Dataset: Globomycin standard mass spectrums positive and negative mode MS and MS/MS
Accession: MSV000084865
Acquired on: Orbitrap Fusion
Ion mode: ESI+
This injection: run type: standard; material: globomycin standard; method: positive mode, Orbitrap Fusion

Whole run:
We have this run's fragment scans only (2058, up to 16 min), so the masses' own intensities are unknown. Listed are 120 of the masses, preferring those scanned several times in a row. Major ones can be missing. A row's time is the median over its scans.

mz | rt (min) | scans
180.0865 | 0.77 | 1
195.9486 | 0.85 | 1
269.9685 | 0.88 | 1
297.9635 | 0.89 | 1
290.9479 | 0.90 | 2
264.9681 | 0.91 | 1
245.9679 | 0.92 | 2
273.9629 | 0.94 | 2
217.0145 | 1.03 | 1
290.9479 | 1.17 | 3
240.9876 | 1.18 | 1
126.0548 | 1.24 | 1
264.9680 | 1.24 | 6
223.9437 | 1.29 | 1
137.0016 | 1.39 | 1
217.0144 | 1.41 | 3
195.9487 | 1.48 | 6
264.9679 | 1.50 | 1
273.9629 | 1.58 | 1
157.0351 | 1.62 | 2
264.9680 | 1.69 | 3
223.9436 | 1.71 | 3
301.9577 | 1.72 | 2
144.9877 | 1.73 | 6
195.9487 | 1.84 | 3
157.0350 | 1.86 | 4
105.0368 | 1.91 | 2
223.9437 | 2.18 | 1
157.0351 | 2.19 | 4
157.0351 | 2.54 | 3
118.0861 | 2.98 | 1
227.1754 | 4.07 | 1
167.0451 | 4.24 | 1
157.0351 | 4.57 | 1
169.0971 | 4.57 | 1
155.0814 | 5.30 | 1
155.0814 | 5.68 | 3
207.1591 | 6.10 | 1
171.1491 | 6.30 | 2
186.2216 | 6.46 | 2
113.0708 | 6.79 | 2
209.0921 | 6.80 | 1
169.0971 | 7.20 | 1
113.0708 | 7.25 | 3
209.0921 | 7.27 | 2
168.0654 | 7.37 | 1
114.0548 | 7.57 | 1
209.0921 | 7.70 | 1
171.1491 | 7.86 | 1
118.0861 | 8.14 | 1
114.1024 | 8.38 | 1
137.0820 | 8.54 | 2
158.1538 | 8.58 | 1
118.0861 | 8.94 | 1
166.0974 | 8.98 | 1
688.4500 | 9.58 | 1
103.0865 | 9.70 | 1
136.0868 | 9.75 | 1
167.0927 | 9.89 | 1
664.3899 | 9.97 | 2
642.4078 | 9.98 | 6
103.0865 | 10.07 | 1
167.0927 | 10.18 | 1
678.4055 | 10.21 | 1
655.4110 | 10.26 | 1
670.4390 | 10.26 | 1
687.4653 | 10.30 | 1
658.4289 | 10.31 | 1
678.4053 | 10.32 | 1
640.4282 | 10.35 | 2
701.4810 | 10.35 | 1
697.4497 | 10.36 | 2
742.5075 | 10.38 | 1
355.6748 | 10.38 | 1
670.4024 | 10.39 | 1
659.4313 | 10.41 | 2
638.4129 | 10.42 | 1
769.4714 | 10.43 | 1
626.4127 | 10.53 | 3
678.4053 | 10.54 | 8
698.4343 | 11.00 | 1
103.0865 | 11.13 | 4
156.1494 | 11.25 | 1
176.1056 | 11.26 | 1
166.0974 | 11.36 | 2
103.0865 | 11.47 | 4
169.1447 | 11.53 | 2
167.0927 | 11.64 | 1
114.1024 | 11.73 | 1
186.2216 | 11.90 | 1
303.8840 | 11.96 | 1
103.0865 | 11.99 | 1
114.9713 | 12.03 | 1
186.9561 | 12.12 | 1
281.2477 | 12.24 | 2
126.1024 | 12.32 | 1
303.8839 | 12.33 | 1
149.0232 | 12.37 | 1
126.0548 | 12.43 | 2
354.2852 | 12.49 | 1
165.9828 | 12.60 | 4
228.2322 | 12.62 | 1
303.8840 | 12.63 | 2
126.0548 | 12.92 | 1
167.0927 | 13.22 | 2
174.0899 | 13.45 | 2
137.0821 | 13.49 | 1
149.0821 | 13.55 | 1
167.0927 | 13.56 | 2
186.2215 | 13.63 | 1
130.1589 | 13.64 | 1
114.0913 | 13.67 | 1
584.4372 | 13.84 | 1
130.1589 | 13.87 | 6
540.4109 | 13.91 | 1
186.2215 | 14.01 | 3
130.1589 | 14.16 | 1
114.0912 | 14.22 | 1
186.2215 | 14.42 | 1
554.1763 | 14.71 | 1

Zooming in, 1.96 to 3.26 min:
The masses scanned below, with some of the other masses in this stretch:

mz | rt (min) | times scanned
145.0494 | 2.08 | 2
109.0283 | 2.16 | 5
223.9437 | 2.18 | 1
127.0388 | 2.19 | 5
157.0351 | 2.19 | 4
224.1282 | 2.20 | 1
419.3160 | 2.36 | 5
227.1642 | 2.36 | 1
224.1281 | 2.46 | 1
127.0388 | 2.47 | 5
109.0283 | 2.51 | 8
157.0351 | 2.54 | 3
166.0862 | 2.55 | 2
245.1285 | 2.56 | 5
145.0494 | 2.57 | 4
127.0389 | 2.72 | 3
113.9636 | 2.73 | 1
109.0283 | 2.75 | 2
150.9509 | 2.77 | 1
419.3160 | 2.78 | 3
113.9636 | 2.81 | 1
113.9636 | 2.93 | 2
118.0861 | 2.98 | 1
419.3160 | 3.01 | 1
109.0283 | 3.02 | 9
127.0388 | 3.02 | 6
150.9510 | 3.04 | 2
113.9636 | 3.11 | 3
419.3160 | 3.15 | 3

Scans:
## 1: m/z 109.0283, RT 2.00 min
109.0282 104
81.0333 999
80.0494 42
The ion is C6H5O2+.
Peaks:
- 81.0333 C5H5O+
- 109.0282 C6H5O2+ precursor

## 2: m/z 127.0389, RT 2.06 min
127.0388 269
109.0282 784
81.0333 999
The ion is C6H7O3+.
Peaks:
- 81.0333 C5H5O+
- 109.0282 C6H5O2+
- 127.0388 C6H7O3+ precursor

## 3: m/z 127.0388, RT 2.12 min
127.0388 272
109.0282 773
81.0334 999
The ion is C6H7O3+.
Peaks:
- 81.0334 C5H5O+
- 109.0282 C6H5O2+
- 127.0388 C6H7O3+ precursor

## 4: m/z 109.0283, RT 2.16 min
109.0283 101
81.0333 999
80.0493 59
The ion is C6H5O2+.
Peaks:
- 81.0333 C5H5O+
- 109.0283 C6H5O2+ precursor

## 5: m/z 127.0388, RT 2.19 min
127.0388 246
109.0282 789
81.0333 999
The ion is C6H7O3+.
Peaks:
- 81.0333 C5H5O+
- 109.0282 C6H5O2+
- 127.0388 C6H7O3+ precursor

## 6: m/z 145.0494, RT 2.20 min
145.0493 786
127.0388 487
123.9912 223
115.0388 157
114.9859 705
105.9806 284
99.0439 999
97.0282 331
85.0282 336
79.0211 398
The ion is C6H9O4+.
Peaks:
- 85.0282 C4H5O2+
- 97.0282 C5H5O2+
- 99.0439 C5H7O2+
- 115.0388 C5H7O3+
- 127.0388 C6H7O3+
- 145.0493 C6H9O4+ precursor

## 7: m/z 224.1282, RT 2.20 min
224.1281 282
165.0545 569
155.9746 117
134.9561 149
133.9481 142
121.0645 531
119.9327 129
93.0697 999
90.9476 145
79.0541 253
The ion is C12H18NO3+.
Peaks:
- 79.0541 C6H7+
- 93.0697 C7H9+
- 121.0645 C8H9O+
- 165.0545 C9H9O3+
- 224.1281 C12H18NO3+ precursor

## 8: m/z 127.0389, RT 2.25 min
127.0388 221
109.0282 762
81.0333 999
The ion is C6H7O3+.
Peaks:
- 81.0333 C5H5O+
- 109.0282 C6H5O2+
- 127.0388 C6H7O3+ precursor

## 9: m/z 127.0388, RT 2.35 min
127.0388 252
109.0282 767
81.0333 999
The ion is C6H7O3+.
Peaks:
- 81.0333 C5H5O+
- 109.0282 C6H5O2+
- 127.0388 C6H7O3+ precursor

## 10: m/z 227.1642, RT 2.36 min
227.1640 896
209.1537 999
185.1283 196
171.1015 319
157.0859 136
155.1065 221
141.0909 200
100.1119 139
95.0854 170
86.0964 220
The ion is best explained as C13H23O3+.
Peaks:
- 95.0854 C7H11+
- 141.0909 C8H13O2+
- 155.1065 C9H15O2+
- 157.0859 C8H13O3+
- 171.1015 C9H15O3+
- 209.1537 C13H21O2+
- 227.1640 C13H23O3+ precursor

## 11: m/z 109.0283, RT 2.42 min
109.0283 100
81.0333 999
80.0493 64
The ion is C6H5O2+.
Candidates, with the chance of each:
- 0.23 1,4-benzoquinone, O=C1C=CC(=O)C=C1 as [M+H]+
- 0.15 1,2-Benzoquinone, O=C1C=CC=CC1=O as [M+H]+
- 0.14 5-Hydroxymethyl-2-furancarboxaldehyde, O=Cc1ccc(CO)o1 as [M+H-H2O]+
- 0.04 Pyrogallol, Oc1cccc(O)c1O as [M+H-H2O]+
- 0.03 Hydroxyquinol, Oc1ccc(O)c(O)c1 as [M+H-H2O]+
- 0.41 none of these
Peaks:
- 81.0333 C5H5O+
- 109.0283 C6H5O2+ precursor

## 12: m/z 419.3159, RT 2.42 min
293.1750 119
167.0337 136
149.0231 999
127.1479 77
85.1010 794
The ion is C26H43O4+. Likely class: Benzene and substituted derivatives.
Peaks:
- 85.1010 C6H13+
- 127.1479 C9H19+
- 149.0231 C8H5O3+
- 167.0337 C8H7O4+
- 293.1750 C17H25O4+

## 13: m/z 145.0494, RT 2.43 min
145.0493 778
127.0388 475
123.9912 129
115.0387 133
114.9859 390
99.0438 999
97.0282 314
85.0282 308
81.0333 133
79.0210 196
The ion is C6H9O4+.
Peaks:
- 81.0333 C5H5O+
- 85.0282 C4H5O2+
- 97.0282 C5H5O2+
- 99.0438 C5H7O2+
- 115.0387 C5H7O3+
- 127.0388 C6H7O3+
- 145.0493 C6H9O4+ precursor

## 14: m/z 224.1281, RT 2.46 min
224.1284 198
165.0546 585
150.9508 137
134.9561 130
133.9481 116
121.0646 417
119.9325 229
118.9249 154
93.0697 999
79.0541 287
The ion is C12H18NO3+.
Candidates for C12H18NO3 [M]+, with the chance of each:
- 0.10 tyrosine betaine, C[N+](C)(C)C(Cc1ccc(O)cc1)C(=O)O
- 0.05 C[N+](C)(C)CC(OC(=O)O)c1ccccc1 (in silico)
- 0.85 none of these
Peaks:
- 79.0541 C6H7+
- 93.0697 C7H9+
- 121.0646 C8H9O+
- 165.0546 C9H9O3+
- 224.1284 C12H18NO3+ precursor

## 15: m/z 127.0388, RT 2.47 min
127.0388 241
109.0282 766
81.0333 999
The ion is C6H7O3+.
Peaks:
- 81.0333 C5H5O+
- 109.0282 C6H5O2+
- 127.0388 C6H7O3+ precursor

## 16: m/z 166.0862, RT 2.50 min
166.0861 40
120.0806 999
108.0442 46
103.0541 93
Level 2: Phenylalanine | C9H11NO2 | [M+H]+ | NC(Cc1ccccc1)C(=O)O. Compound class: Organic acids and derivatives / Carboxylic acids and derivatives.
Peaks:
- 103.0541 C8H7+
- 120.0806 C8H10N+
- 166.0861 C9H12NO2+ precursor

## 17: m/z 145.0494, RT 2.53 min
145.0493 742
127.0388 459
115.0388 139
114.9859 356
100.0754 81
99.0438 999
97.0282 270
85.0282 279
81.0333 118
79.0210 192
The ion is C6H9O4+.
Peaks:
- 81.0333 C5H5O+
- 85.0282 C4H5O2+
- 97.0282 C5H5O2+
- 99.0438 C5H7O2+
- 115.0388 C5H7O3+
- 127.0388 C6H7O3+
- 145.0493 C6H9O4+ precursor

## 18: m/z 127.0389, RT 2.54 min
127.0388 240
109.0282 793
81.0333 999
The ion is C6H7O3+.
Peaks:
- 81.0333 C5H5O+
- 109.0282 C6H5O2+
- 127.0388 C6H7O3+ precursor

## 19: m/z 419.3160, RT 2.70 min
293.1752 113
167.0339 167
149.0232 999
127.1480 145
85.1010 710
Likely Diisononyl phthalate, CC(C)CCCCCCOC(=O)c1ccccc1C(=O)OCCCCCCC(C)C or a close isomer (C26H42O4, [M+H]+). Likely class: Benzene and substituted derivatives.
Candidates for C26H42O4 [M+H]+, with the chance of each:
- 0.36 Diisononyl phthalate, CC(C)CCCCCCOC(=O)c1ccccc1C(=O)OCCCCCCC(C)C
- 0.08 Bis(3,5,5-trimethylhexyl) phthalate, CC(CCOC(=O)c1ccccc1C(=O)OCCC(C)CC(C)(C)C)CC(C)(C)C
- 0.56 none of these
Peaks:
- 85.1010 C6H13+
- 127.1480 C9H19+
- 149.0232 C8H5O3+
- 167.0339 C8H7O4+
- 293.1752 C17H25O4+

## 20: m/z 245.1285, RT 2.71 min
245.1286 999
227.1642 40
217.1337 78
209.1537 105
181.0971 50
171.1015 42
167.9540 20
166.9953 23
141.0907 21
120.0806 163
Likely formula C14H16N2O2 ([M+H]+, ion C14H17N2O2+). Likely class: Carboxylic acids and derivatives.
Candidates for C14H16N2O2 [M+H]+, with the chance of each:
- 0.44 cyclo(L-Phe-D-Pro), O=C1NC(Cc2ccccc2)C(=O)N2CCCC12
- 0.56 none of these
Peaks:
- 120.0806 C8H10N+
- 141.0907 C8H13O2+
- 181.0971 C9H13N2O2+
- 217.1337 C13H17N2O+
- 245.1286 C14H17N2O2+ precursor

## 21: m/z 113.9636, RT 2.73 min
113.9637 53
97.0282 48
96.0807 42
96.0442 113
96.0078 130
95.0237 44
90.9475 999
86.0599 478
No confident formula. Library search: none.

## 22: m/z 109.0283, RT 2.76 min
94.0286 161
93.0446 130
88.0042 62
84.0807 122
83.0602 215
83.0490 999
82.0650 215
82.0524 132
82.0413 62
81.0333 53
By mass alone: 81.0333 C5H5O+. No confident formula. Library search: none.

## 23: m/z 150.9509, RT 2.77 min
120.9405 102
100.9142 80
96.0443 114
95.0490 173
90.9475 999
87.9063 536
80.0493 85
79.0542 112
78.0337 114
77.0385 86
Likely iron adduct ion: FeC2H7O2S+.

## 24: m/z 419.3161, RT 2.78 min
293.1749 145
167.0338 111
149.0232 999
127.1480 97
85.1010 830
Likely formula C26H42O4 ([M+H]+, ion C26H43O4+). Likely class: Benzene and substituted derivatives.
Peaks:
- 85.1010 C6H13+
- 127.1480 C9H19+
- 149.0232 C8H5O3+
- 167.0338 C8H7O4+
- 293.1749 C17H25O4+

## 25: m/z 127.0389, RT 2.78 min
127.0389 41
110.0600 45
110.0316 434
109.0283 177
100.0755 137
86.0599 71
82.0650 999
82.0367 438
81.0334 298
The ion is C6H7O3+. Much of the strong signal is not assigned to this ion.

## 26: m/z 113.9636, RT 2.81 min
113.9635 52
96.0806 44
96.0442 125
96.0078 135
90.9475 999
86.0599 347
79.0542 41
No confident formula. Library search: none.

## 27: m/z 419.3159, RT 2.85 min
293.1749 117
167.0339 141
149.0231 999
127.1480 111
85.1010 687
Likely formula C26H42O4 ([M+H]+, ion C26H43O4+). Likely class: Benzene and substituted derivatives.
Peaks:
- 85.1010 C6H13+
- 127.1480 C9H19+
- 149.0231 C8H5O3+
- 167.0339 C8H7O4+
- 293.1749 C17H25O4+

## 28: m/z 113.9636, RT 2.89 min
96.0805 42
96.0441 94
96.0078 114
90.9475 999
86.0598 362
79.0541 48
No confident formula. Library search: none.

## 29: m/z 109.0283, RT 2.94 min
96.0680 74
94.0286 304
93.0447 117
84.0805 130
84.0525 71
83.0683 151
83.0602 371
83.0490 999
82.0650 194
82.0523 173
No confident formula. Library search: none.

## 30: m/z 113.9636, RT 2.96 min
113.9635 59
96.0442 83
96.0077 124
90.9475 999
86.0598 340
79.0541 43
No confident formula. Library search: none.

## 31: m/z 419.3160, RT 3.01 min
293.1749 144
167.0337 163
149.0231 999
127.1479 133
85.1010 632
Likely Diisononyl phthalate, CC(C)CCCCCCOC(=O)c1ccccc1C(=O)OCCCCCCC(C)C or a close isomer (C26H42O4, [M+H]+). Likely class: Benzene and substituted derivatives.
Candidates for C26H42O4 [M+H]+, with the chance of each:
- 0.36 Diisononyl phthalate, CC(C)CCCCCCOC(=O)c1ccccc1C(=O)OCCCCCCC(C)C
- 0.08 Bis(3,5,5-trimethylhexyl) phthalate, CC(CCOC(=O)c1ccccc1C(=O)OCCC(C)CC(C)(C)C)CC(C)(C)C
- 0.56 none of these
Peaks:
- 85.1010 C6H13+
- 127.1479 C9H19+
- 149.0231 C8H5O3+
- 167.0337 C8H7O4+
- 293.1749 C17H25O4+

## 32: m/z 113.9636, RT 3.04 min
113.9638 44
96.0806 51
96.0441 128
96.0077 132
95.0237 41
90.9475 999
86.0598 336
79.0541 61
No confident formula. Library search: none.

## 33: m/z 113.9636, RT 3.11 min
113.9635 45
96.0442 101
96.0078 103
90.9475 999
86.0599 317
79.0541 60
No confident formula. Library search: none.

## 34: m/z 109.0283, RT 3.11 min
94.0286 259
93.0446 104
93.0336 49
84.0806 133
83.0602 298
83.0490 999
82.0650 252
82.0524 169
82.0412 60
No confident formula. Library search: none.

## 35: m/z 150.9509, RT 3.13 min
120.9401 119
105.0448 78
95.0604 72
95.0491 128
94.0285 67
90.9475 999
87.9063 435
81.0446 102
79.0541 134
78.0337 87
Likely iron adduct ion: FeC2H7O2S+.

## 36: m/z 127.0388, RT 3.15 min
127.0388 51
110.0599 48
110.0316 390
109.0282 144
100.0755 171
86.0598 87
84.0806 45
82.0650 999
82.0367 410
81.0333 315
The ion is C6H7O3+. Much of the strong signal is not assigned to this ion.

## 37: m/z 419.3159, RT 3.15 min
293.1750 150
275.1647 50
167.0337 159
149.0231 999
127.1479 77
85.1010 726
Likely Diisononyl phthalate, CC(C)CCCCCCOC(=O)c1ccccc1C(=O)OCCCCCCC(C)C or a close isomer (C26H42O4, [M+H]+). Likely class: Benzene and substituted derivatives.
Candidates for C26H42O4 [M+H]+, with the chance of each:
- 0.37 Diisononyl phthalate, CC(C)CCCCCCOC(=O)c1ccccc1C(=O)OCCCCCCC(C)C
- 0.08 Bis(3,5,5-trimethylhexyl) phthalate, CC(CCOC(=O)c1ccccc1C(=O)OCCC(C)CC(C)(C)C)CC(C)(C)C
- 0.55 none of these
Peaks:
- 85.1010 C6H13+
- 127.1479 C9H19+
- 149.0231 C8H5O3+
- 167.0337 C8H7O4+
- 275.1647 C17H23O3+
- 293.1750 C17H25O4+

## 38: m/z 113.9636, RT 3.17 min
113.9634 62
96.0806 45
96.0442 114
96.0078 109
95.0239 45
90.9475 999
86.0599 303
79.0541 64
No confident formula. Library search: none.

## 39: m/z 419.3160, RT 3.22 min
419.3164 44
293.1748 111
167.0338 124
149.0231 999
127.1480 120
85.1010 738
Likely Diisononyl phthalate, CC(C)CCCCCCOC(=O)c1ccccc1C(=O)OCCCCCCC(C)C or a close isomer (C26H42O4, [M+H]+). Likely class: Benzene and substituted derivatives.
Candidates for C26H42O4 [M+H]+, with the chance of each:
- 0.36 Diisononyl phthalate, CC(C)CCCCCCOC(=O)c1ccccc1C(=O)OCCCCCCC(C)C
- 0.08 Bis(3,5,5-trimethylhexyl) phthalate, CC(CCOC(=O)c1ccccc1C(=O)OCCC(C)CC(C)(C)C)CC(C)(C)C
- 0.56 none of these
Peaks:
- 85.1010 C6H13+
- 127.1480 C9H19+
- 149.0231 C8H5O3+
- 167.0338 C8H7O4+
- 293.1748 C17H25O4+
- 419.3164 C26H43O4+ precursor

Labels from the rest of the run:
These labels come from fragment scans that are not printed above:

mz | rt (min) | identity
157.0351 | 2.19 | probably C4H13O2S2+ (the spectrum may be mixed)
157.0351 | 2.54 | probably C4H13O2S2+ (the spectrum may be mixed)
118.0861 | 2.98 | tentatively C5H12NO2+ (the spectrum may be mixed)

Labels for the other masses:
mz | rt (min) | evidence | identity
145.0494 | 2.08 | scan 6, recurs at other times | C6H9O4+ (perhaps background, or a peak's tail)
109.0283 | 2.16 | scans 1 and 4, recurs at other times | C6H5O2+ (perhaps background, or a peak's tail)
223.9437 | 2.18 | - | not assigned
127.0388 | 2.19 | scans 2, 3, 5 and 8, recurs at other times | C6H7O3+ (perhaps background, or a peak's tail)
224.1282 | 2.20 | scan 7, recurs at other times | C12H18NO3+ (perhaps background, or a peak's tail)
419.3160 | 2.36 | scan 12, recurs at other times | C26H43O4+ (perhaps background, or a peak's tail)
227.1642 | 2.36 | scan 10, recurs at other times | C13H23O3+ (perhaps background, or a peak's tail)
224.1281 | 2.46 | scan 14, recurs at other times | C12H18NO3+ (perhaps background, or a peak's tail)
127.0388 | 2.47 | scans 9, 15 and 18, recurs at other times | C6H7O3+ (perhaps background, or a peak's tail)
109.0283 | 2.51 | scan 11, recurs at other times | C6H5O2+ (perhaps background, or a peak's tail)
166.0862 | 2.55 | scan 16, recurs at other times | putatively Phenylalanine, C9H11NO2 [M+H]+ (perhaps background, or a peak's tail)
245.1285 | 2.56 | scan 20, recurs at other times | probably C14H16N2O2 [M+H]+ (perhaps background, or a peak's tail)
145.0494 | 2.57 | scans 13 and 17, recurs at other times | C6H9O4+ (perhaps background, or a peak's tail)
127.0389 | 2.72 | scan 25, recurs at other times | probably C6H7O3+ (the spectrum may be mixed) (perhaps background, or a peak's tail)
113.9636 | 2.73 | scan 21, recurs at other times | not assigned (perhaps background, or a peak's tail)
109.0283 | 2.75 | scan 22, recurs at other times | not assigned (perhaps background, or a peak's tail)
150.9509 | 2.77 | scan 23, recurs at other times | probably an iron adduct ion (perhaps background, or a peak's tail)
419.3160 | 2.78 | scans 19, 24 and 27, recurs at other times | likely Diisononyl phthalate or an isomer, C26H42O4 [M+H]+, usually a lab contaminant (perhaps background, or a peak's tail)
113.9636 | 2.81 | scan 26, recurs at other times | not assigned (perhaps background, or a peak's tail)
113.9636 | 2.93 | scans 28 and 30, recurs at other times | not assigned (perhaps background, or a peak's tail)
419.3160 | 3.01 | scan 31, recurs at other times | likely Diisononyl phthalate or an isomer, C26H42O4 [M+H]+, usually a lab contaminant (perhaps background, or a peak's tail)
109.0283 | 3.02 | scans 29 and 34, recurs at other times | not assigned (perhaps background, or a peak's tail)
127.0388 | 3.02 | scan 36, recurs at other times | probably C6H7O3+ (the spectrum may be mixed) (perhaps background, or a peak's tail)
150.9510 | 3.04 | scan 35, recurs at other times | probably an iron adduct ion (perhaps background, or a peak's tail)
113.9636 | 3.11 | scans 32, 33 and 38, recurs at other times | not assigned (perhaps background, or a peak's tail)
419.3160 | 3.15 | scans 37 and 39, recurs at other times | likely Diisononyl phthalate or an isomer, C26H42O4 [M+H]+, usually a lab contaminant (perhaps background, or a peak's tail)